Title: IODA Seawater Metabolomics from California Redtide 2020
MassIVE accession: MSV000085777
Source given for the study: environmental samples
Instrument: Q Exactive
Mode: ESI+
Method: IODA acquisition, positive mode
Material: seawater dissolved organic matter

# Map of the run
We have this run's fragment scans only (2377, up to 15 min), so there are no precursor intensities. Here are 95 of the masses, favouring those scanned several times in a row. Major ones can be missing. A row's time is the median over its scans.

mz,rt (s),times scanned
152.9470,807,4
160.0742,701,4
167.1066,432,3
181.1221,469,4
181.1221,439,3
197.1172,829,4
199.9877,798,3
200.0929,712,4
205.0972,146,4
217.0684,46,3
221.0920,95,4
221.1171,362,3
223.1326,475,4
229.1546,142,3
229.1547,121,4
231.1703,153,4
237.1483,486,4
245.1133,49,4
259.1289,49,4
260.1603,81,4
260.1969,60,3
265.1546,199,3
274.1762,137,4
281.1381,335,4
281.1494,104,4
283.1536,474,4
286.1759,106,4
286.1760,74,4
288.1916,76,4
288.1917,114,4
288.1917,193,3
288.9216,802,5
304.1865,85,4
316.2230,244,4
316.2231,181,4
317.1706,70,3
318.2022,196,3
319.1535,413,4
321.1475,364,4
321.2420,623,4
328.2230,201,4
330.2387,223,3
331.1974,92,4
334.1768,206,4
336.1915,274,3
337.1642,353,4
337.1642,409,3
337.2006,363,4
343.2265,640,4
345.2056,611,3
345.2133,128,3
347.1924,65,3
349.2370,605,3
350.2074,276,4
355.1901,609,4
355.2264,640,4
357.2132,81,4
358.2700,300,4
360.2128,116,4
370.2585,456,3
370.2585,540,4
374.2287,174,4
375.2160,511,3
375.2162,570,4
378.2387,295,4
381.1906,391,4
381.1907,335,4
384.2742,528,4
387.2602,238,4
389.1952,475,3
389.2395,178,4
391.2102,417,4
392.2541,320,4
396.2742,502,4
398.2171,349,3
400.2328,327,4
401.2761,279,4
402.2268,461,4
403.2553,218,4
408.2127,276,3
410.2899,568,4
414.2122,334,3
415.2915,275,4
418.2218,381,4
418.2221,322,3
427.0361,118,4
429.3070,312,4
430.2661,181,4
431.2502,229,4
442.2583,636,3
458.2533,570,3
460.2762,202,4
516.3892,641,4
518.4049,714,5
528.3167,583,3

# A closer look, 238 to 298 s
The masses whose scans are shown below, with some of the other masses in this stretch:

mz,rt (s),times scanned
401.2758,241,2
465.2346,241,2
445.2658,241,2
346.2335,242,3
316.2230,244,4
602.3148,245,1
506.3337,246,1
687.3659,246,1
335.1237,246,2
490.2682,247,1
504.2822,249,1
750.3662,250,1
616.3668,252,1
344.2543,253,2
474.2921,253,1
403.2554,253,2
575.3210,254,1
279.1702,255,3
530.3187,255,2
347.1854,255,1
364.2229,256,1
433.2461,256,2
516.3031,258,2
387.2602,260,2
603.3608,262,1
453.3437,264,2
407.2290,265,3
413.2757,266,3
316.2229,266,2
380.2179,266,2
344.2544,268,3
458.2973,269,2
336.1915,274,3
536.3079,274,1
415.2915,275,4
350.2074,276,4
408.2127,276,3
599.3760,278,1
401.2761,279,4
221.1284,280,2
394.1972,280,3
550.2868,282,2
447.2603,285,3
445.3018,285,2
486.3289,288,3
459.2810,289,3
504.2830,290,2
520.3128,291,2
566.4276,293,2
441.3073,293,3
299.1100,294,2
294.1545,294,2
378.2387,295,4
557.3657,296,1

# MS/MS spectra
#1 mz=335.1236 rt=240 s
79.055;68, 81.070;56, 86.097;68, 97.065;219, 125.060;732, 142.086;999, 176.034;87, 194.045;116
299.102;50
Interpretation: Ion formula probably C16H19N2O6+. Confidence 0.80.
Fragment ions:
- 79.055 C6H7+
- 81.070 C6H9+
- 86.097 C5H12N+
- 97.065 C6H9O+
- 125.060 C7H9O2+
- 142.086 C7H12NO2+ (C9H7NO4 lost)
- 176.034 C9H6NO3+ (C7H13NO3 lost)
- 194.045 C9H8NO4+ (C7H11NO2 lost)
- 299.102 C16H15N2O4+ (2 H2O lost)

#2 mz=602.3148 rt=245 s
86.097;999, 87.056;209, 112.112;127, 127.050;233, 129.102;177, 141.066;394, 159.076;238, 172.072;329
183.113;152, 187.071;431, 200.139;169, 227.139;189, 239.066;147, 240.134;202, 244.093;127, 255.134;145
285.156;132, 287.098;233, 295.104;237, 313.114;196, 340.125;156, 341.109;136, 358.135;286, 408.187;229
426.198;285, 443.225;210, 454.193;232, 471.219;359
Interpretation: Ion C25H44N7O10+, likely [M+H]+ of C25H43N7O10; structure open. Confidence 0.82.
Fragment ions:
- 86.097 C5H12N+
- 87.056 C3H7N2O+
- 112.112 C7H14N+
- 127.050 C5H7N2O2+
- 129.102 C6H13N2O+
- 141.066 C6H9N2O2+
- 159.076 C6H11N2O3+
- 172.072 C6H10N3O3+
- 183.113 C9H15N2O2+
- 187.071 C7H11N2O4+
- 200.139 C9H18N3O2+
- 227.139 C11H19N2O3+
- 239.066 C10H11N2O5+
- 240.134 C11H18N3O3+
- 244.093 C9H14N3O5+
- 255.134 C12H19N2O4+
- 341.109 C13H17N4O7+
- 358.135 C13H20N5O7+
- 426.198 C18H28N5O7+ (C7H16N2O3 lost)
- 443.225 C18H31N6O7+ (C7H13NO3 lost)
- 454.193 C19H28N5O8+ (C6H16N2O2 lost)
- 471.219 C19H31N6O8+ (C6H13NO2 lost)

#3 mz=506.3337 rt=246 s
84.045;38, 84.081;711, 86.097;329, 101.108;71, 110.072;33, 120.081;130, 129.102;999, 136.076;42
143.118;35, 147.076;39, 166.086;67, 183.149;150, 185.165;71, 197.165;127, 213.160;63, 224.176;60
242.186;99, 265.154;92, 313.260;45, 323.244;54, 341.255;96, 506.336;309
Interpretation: Tentatively CC(C)CC(NC(=O)C(N)CCCCN)C(=O)NC(C(=O)NC(Cc1ccccc1)C(=O)O)C(C)C or a related isomer (C26H43N5O5, [M+H]+). Confidence 0.52. Class: Polypeptides.
Fragment ions:
- 84.081 C5H10N+
- 86.097 C5H12N+
- 101.108 C5H13N2+
- 120.081 C8H10N+
- 129.102 C6H13N2O+
- 136.076 C8H10NO+
- 166.086 C9H12NO2+
- 183.149 C10H19N2O+
- 185.165 C10H21N2O+
- 197.165 C11H21N2O+
- 213.160 C11H21N2O2+
- 224.176 C12H22N3O+
- 242.186 C12H24N3O2+
- 265.154 C14H21N2O3+
- 313.260 C16H33N4O2+ (C10H11NO3 lost)
- 323.244 C17H31N4O2+ (C9H13NO3 lost)
- 341.255 C17H33N4O3+ (C9H11NO2 lost)
- 506.336 C26H44N5O5+ precursor

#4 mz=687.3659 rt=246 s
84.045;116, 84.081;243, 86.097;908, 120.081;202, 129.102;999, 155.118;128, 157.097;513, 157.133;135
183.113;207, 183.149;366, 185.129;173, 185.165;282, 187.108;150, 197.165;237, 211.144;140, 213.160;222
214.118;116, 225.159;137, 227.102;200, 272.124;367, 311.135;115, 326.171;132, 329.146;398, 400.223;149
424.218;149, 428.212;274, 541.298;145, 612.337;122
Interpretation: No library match. No formula scored well. Low-mass fragments fit 157.133 C8H17N2O+, 157.097 C7H13N2O2+, 129.102 C6H13N2O+, 120.081 C8H10N+, 86.097 C5H12N+, 84.081 C5H10N+, 84.045 C4H6NO+. Commonly read as 120.081 (phenylalanine immonium), 86.097 (leucine or isoleucine immonium), 84.081 (lysine or pipecolate immonium), though other structures fit.

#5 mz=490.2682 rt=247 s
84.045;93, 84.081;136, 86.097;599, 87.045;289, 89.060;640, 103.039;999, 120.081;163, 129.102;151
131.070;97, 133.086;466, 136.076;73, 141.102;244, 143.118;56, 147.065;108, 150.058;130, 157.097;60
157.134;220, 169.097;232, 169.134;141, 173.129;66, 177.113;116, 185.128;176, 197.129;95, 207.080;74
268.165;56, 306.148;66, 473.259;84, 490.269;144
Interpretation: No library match. No formula scored well. Low-mass fragments fit 173.129 C8H17N2O2+, 169.134 C9H17N2O+, 169.097 C8H13N2O2+, 157.134 C8H17N2O+, 157.097 C7H13N2O2+, 147.065 C6H11O4+, 143.118 C7H15N2O+, 141.102 C7H13N2O+, 136.076 C8H10NO+, 131.070 C6H11O3+, 129.102 C6H13N2O+, 120.081 C8H10N+, 103.039 C4H7O3+, 89.060 C4H9O2+, 87.045 C4H7O2+, 86.097 C5H12N+, 84.081 C5H10N+, 84.045 C4H6NO+. Commonly read as 120.081 (phenylalanine immonium), 89.060 (polyethylene glycol unit), 86.097 (leucine or isoleucine immonium), though other structures fit.

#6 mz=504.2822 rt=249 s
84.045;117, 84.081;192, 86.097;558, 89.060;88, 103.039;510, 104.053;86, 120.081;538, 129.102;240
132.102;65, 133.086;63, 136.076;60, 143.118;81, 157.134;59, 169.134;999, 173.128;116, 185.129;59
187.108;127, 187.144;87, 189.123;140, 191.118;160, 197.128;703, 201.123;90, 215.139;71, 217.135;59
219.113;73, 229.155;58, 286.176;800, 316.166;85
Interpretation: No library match. No formula scored well. Low-mass fragments fit 173.128 C8H17N2O2+, 169.134 C9H17N2O+, 157.134 C8H17N2O+, 143.118 C7H15N2O+, 136.076 C8H10NO+, 132.102 C6H14NO2+, 129.102 C6H13N2O+, 120.081 C8H10N+, 103.039 C4H7O3+, 89.060 C4H9O2+, 86.097 C5H12N+, 84.081 C5H10N+, 84.045 C4H6NO+. Commonly read as 120.081 (phenylalanine immonium), 86.097 (leucine or isoleucine immonium), 84.081 (lysine or pipecolate immonium), though other structures fit.

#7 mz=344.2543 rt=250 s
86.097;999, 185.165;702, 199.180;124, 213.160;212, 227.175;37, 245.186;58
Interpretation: Tentatively Val-Leu-Ile, CCC(C)C(NC(=O)C(CC(C)C)NC(=O)C(N)C(C)C)C(=O)O or a related isomer (C17H33N3O4, [M+H]+). Confidence 0.51.
Fragment ions:
- 86.097 C5H12N+
- 185.165 C10H21N2O+ (C7H13NO3 lost)
- 199.180 C11H23N2O+ (C6H11NO3 lost)
- 213.160 C11H21N2O2+ (C6H13NO2 lost)
- 245.186 C12H25N2O3+ (C5H9NO lost)

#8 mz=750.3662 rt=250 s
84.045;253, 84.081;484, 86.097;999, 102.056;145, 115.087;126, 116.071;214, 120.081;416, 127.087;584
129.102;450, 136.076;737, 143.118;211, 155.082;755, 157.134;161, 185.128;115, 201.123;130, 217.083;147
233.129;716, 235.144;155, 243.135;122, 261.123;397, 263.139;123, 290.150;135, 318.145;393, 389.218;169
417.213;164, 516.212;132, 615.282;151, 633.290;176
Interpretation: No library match. No formula scored well. Low-mass fragments fit 157.134 C8H17N2O+, 155.082 C7H11N2O2+, 143.118 C7H15N2O+, 136.076 C8H10NO+, 129.102 C6H13N2O+, 127.087 C6H11N2O+, 120.081 C8H10N+, 116.071 C5H10NO2+, 115.087 C5H11N2O+, 102.056 C4H8NO2+, 86.097 C5H12N+, 84.081 C5H10N+, 84.045 C4H6NO+. Commonly read as 136.076 (tyrosine immonium), 120.081 (phenylalanine immonium), 86.097 (leucine or isoleucine immonium), though other structures fit.

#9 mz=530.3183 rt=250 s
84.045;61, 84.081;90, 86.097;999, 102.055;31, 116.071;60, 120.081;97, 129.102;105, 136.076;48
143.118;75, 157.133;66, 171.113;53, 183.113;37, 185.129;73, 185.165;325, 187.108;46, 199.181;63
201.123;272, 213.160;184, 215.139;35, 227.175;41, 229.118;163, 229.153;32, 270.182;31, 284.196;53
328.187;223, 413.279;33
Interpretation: Ion formula probably C24H44N5O8+. A better scan would help confirm this. Confidence 0.76.
Fragment ions:
- 84.045 C4H6NO+
- 84.081 C5H10N+
- 86.097 C5H12N+
- 116.071 C5H10NO2+
- 120.081 C8H10N+
- 129.102 C6H13N2O+
- 136.076 C8H10NO+
- 143.118 C7H15N2O+
- 157.133 C8H17N2O+
- 171.113 C8H15N2O2+
- 185.129 C9H17N2O2+
- 185.165 C10H21N2O+
- 187.108 C8H15N2O3+
- 199.181 C11H23N2O+
- 201.123 C9H17N2O3+
- 213.160 C11H21N2O2+
- 227.175 C12H23N2O2+
- 229.118 C10H17N2O4+
- 284.196 C14H26N3O3+
- 328.187 C15H26N3O5+

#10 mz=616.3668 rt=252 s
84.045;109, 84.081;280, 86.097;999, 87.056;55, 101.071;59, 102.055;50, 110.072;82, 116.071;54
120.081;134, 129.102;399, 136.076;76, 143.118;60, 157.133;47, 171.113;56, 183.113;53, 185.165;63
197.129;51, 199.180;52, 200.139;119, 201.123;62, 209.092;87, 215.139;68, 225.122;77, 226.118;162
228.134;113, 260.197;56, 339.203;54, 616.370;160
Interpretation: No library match. No formula scored well. Low-mass fragments fit 171.113 C8H15N2O2+, 143.118 C7H15N2O+, 136.076 C8H10NO+, 129.102 C6H13N2O+, 120.081 C8H10N+, 116.071 C5H10NO2+, 110.072 C5H8N3+, 102.055 C4H8NO2+, 101.071 C4H9N2O+, 87.056 C3H7N2O+, 86.097 C5H12N+, 84.081 C5H10N+, 84.045 C4H6NO+. Commonly read as 86.097 (leucine or isoleucine immonium), 84.081 (lysine or pipecolate immonium), though other structures fit.

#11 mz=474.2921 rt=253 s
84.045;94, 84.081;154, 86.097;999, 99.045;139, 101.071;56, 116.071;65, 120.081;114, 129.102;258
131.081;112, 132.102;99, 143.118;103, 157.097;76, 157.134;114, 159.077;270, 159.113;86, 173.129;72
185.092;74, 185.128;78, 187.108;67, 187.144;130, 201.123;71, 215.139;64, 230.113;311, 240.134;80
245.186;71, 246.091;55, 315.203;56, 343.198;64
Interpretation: Ion C21H40N5O7+, likely [M+H]+ of C21H39N5O7; structure open. Confidence 0.79.
Fragment ions:
- 84.045 C4H6NO+
- 84.081 C5H10N+
- 86.097 C5H12N+
- 99.045 C5H7O2+
- 101.071 C4H9N2O+
- 116.071 C5H10NO2+
- 120.081 C8H10N+
- 129.102 C6H13N2O+
- 131.081 C5H11N2O2+
- 132.102 C6H14NO2+
- 143.118 C7H15N2O+
- 157.097 C7H13N2O2+
- 157.134 C8H17N2O+
- 159.077 C6H11N2O3+
- 159.113 C7H15N2O2+
- 173.129 C8H17N2O2+
- 185.092 C8H13N2O3+
- 185.128 C9H17N2O2+
- 187.108 C8H15N2O3+
- 187.144 C9H19N2O2+
- 201.123 C9H17N2O3+
- 215.139 C10H19N2O3+
- 230.113 C9H16N3O4+
- 240.134 C11H18N3O3+
- 245.186 C12H25N2O3+
- 246.091 C17H12NO+
- 315.203 C14H27N4O4+ (C7H13NO3 lost)
- 343.198 C15H27N4O5+ (C6H13NO2 lost)

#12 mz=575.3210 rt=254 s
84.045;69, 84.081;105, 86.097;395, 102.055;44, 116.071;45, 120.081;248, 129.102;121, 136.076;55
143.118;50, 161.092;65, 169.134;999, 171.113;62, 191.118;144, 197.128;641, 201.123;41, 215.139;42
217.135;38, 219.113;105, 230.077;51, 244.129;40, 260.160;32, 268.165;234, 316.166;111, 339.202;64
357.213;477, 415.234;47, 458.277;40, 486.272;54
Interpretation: Ion formula probably C28H43N6O7+. Confidence 0.53.
Fragment ions:
- 84.045 C4H6NO+
- 84.081 C5H10N+
- 86.097 C5H12N+
- 102.055 C4H8NO2+
- 116.071 C5H10NO2+
- 120.081 C8H10N+
- 129.102 C6H13N2O+
- 136.076 C8H10NO+
- 143.118 C7H15N2O+
- 161.092 C6H13N2O3+
- 169.134 C9H17N2O+
- 171.113 C8H15N2O2+
- 191.118 C11H15N2O+
- 197.128 C10H17N2O2+
- 201.123 C9H17N2O3+
- 215.139 C10H19N2O3+
- 219.113 C12H15N2O2+
- 230.077 C8H12N3O5+
- 268.165 C13H22N3O3+
- 316.166 C17H22N3O3+
- 339.202 C16H27N4O4+
- 357.213 C16H29N4O5+
- 415.234 C22H31N4O4+ (C6H12N2O3 lost)
- 486.272 C25H36N5O5+ (C3H7NO2 lost)

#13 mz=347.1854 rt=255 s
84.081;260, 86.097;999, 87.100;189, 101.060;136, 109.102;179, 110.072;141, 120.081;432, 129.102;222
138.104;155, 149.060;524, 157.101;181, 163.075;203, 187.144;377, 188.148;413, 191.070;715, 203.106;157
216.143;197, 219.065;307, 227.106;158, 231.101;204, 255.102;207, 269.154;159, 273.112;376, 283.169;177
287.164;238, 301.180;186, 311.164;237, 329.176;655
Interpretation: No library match. No formula scored well. Neutral losses: H2O to 329.176, 2 H2O to 311.164, CH2O2 to 301.180, C2H4O2 to 287.164. Low-mass fragments fit 157.101 C12H13+, 129.102 C6H13N2O+, 120.081 C8H10N+, 110.072 C5H8N3+, 109.102 C8H13+, 101.060 C5H9O2+, 86.097 C5H12N+, 84.081 C5H10N+. Commonly read as 120.081 (phenylalanine immonium), 86.097 (leucine or isoleucine immonium), 84.081 (lysine or pipecolate immonium), though other structures fit.

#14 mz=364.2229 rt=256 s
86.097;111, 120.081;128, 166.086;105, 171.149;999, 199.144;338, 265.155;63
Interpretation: Likely Val-Val-Phe, CC(C)C(N)C(=O)NC(C(=O)NC(Cc1ccccc1)C(=O)O)C(C)C or a close isomer (C19H29N3O4, [M+H]+). Confidence 0.75.
Fragment ions:
- 86.097 C5H12N+
- 120.081 C8H10N+
- 166.086 C9H12NO2+ (C10H18N2O2 lost)
- 171.149 C9H19N2O+ (C10H11NO3 lost)
- 199.144 C10H19N2O2+ (C9H11NO2 lost)
- 265.155 C14H21N2O3+ (C5H9NO lost)

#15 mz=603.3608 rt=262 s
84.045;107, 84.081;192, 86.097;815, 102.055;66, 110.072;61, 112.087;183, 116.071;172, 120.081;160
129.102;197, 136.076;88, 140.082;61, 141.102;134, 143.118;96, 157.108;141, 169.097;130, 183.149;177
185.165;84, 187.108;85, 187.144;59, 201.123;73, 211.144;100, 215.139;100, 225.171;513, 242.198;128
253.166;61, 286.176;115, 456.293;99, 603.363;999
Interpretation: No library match. Candidate ion formulas, none certain: C28H51N4O10+ 0.33. Low-mass fragments fit 169.097 C8H13N2O2+, 157.108 C6H13N4O+, 143.118 C7H15N2O+, 141.102 C7H13N2O+, 140.082 C6H10N3O+, 136.076 C8H10NO+, 129.102 C6H13N2O+, 120.081 C8H10N+, 116.071 C5H10NO2+, 112.087 C5H10N3+, 110.072 C5H8N3+, 102.055 C4H8NO2+, 86.097 C5H12N+, 84.081 C5H10N+, 84.045 C4H6NO+. Commonly read as 120.081 (phenylalanine immonium), 86.097 (leucine or isoleucine immonium), 84.081 (lysine or pipecolate immonium), though other structures fit.

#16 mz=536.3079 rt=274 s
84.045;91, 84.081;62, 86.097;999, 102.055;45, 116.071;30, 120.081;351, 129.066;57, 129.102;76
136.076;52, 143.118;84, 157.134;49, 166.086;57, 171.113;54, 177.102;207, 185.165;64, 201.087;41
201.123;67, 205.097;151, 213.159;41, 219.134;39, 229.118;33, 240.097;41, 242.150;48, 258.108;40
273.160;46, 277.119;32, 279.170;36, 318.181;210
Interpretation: Ion formula probably C26H42N5O7+. The call may need more than this one scan. Confidence 0.76.
Fragment ions:
- 84.045 C4H6NO+
- 84.081 C5H10N+
- 86.097 C5H12N+
- 102.055 C4H8NO2+
- 120.081 C8H10N+
- 129.066 C5H9N2O2+
- 129.102 C6H13N2O+
- 136.076 C8H10NO+
- 143.118 C7H15N2O+
- 157.134 C8H17N2O+
- 166.086 C9H12NO2+
- 171.113 C8H15N2O2+
- 177.102 C10H13N2O+
- 185.165 C10H21N2O+
- 201.087 C8H13N2O4+
- 201.123 C9H17N2O3+
- 205.097 C11H13N2O2+
- 213.159 C11H21N2O2+
- 240.097 C10H14N3O4+
- 242.150 C11H20N3O3+
- 258.108 C10H16N3O5+
- 273.160 C16H21N2O2+
- 318.181 C17H24N3O3+
Ranked candidates for C26H41N5O7 [M+H]+:
- CCC(C)C(N)C(=O)NC(CCC(=O)O)C(=O)NC(CCCCN)C(=O)NC(Cc1ccccc1)C(=O)O (in silico), p=14%
- other, p=86%

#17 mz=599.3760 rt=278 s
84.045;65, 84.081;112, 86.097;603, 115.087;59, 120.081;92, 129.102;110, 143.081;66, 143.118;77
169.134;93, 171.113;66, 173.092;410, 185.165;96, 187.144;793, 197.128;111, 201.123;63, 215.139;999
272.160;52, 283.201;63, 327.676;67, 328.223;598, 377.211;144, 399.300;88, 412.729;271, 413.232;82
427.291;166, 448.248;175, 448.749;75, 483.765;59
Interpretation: Ion C28H51N6O8+, likely [M+H]+ of C28H50N6O8; structure open. Confidence 0.82.
Fragment ions:
- 84.045 C4H6NO+
- 84.081 C5H10N+
- 86.097 C5H12N+
- 115.087 C5H11N2O+
- 120.081 C8H10N+
- 129.102 C6H13N2O+
- 143.081 C6H11N2O2+
- 143.118 C7H15N2O+
- 169.134 C9H17N2O+
- 171.113 C8H15N2O2+
- 173.092 C7H13N2O3+
- 185.165 C10H21N2O+
- 187.144 C9H19N2O2+
- 197.128 C10H17N2O2+
- 201.123 C9H17N2O3+
- 215.139 C10H19N2O3+
- 272.160 C12H22N3O4+
- 283.201 C15H27N2O3+
- 328.223 C16H30N3O4+
- 427.291 C21H39N4O5+ (C7H12N2O3 lost)

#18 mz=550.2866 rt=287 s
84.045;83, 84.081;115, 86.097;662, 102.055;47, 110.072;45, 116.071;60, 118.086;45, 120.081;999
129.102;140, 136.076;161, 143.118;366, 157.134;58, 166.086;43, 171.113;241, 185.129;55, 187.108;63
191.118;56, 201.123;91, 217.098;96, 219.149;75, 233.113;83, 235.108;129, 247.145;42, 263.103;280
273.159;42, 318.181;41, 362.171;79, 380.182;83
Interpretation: Ion C26H40N5O8+, likely [M+H]+ of C26H39N5O8; structure open. Confidence 0.90. Class: Polypeptides.
Fragment ions:
- 84.045 C4H6NO+
- 84.081 C5H10N+
- 86.097 C5H12N+
- 102.055 C4H8NO2+
- 110.072 C5H8N3+
- 116.071 C5H10NO2+
- 118.086 C5H12NO2+
- 120.081 C8H10N+
- 129.102 C6H13N2O+
- 136.076 C8H10NO+
- 143.118 C7H15N2O+
- 157.134 C8H17N2O+
- 166.086 C9H12NO2+
- 171.113 C8H15N2O2+
- 185.129 C9H17N2O2+
- 187.108 C8H15N2O3+
- 191.118 C11H15N2O+
- 201.123 C9H17N2O3+
- 217.098 C12H13N2O2+
- 219.149 C13H19N2O+
- 233.113 C9H17N2O5+
- 235.108 C12H15N2O3+
- 263.103 C13H15N2O4+
- 318.181 C17H24N3O3+
- 362.171 C18H24N3O5+ (C8H16N2O3 lost)
- 380.182 C18H26N3O6+ (C8H14N2O2 lost)

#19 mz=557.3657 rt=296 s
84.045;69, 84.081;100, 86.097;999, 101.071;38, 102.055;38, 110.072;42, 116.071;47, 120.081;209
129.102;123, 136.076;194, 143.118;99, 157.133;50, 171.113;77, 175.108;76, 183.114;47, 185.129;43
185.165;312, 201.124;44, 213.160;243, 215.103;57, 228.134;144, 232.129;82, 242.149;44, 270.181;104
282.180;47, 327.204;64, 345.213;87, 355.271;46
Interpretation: Ion formula probably C26H49N6O7+. Confidence 0.60.
Fragment ions:
- 84.045 C4H6NO+
- 84.081 C5H10N+
- 86.097 C5H12N+
- 110.072 C5H8N3+
- 116.071 C5H10NO2+
- 120.081 C8H10N+
- 129.102 C6H13N2O+
- 136.076 C8H10NO+
- 143.118 C7H15N2O+
- 157.133 C8H17N2O+
- 171.113 C8H15N2O2+
- 175.108 C7H15N2O3+
- 183.114 C9H15N2O2+
- 185.129 C9H17N2O2+
- 185.165 C10H21N2O+
- 201.124 C9H17N2O3+
- 213.160 C11H21N2O2+
- 215.103 C9H15N2O4+
- 228.134 C10H18N3O3+
- 232.129 C9H18N3O4+
- 242.149 C11H20N3O3+
- 270.181 C13H24N3O3+
- 345.213 C15H29N4O5+
- 355.271 C18H35N4O3+

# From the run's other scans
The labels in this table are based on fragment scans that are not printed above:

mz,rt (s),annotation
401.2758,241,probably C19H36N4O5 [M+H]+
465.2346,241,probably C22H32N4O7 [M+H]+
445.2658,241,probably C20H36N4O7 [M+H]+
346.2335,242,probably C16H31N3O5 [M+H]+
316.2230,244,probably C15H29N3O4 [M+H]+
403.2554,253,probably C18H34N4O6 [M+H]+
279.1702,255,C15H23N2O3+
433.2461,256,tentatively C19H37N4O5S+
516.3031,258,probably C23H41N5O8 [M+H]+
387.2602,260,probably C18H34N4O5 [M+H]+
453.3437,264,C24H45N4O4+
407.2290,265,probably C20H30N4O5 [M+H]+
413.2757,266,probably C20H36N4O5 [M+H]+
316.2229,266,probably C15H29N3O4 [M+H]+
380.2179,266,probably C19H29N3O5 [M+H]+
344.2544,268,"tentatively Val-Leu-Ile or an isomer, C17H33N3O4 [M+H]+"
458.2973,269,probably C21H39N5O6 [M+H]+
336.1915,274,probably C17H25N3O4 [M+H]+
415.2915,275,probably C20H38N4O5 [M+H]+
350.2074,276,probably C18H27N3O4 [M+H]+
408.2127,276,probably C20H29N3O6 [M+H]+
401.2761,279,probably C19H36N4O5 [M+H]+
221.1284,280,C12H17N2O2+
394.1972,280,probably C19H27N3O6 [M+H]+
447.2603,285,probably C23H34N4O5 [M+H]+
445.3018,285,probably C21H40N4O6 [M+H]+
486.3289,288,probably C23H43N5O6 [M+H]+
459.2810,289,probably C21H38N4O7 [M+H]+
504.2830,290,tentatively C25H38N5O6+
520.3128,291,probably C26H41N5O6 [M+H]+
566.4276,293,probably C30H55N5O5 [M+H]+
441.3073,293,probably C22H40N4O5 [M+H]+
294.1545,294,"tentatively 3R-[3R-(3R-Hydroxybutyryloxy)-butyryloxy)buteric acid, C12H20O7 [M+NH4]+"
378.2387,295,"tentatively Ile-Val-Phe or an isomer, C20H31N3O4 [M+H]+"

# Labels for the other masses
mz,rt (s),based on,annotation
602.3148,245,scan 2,probably C25H43N7O10 [M+H]+
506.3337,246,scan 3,"tentatively CC(C)CC(NC(=O)C(N)CCCCN)C(=O)NC(C(=O)NC(Cc1ccccc1)C(=O)O)C(C)C or an isomer, C26H43N5O5 [M+H]+"
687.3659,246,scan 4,not assigned
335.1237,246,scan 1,tentatively C16H19N2O6+
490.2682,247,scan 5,not assigned
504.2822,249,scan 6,not assigned
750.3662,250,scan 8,not assigned
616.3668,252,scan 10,not assigned
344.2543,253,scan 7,"tentatively Val-Leu-Ile or an isomer, C17H33N3O4 [M+H]+"
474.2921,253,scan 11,probably C21H39N5O7 [M+H]+
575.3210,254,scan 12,tentatively C28H43N6O7+
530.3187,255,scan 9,tentatively C24H44N5O8+
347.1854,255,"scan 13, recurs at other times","not assigned (perhaps background, or a peak's tail)"
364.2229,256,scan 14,"likely Val-Val-Phe or an isomer, C19H29N3O4 [M+H]+"
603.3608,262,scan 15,not assigned
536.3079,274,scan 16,tentatively C26H42N5O7+
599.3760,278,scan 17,probably C28H50N6O8 [M+H]+
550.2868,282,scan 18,probably C26H39N5O8 [M+H]+
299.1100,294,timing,probably [M+Na]+ of the molecule that gives 294.1545 (C12H20O7)
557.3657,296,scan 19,tentatively C26H49N6O7+

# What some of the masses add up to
- At 294 s, 2 masses probably come from one molecule, tentatively 3R-[3R-(3R-Hydroxybutyryloxy)-butyryloxy)buteric acid (C12H20O7): 294.1545 [M+NH4]+ and 299.1100 [M+Na]+.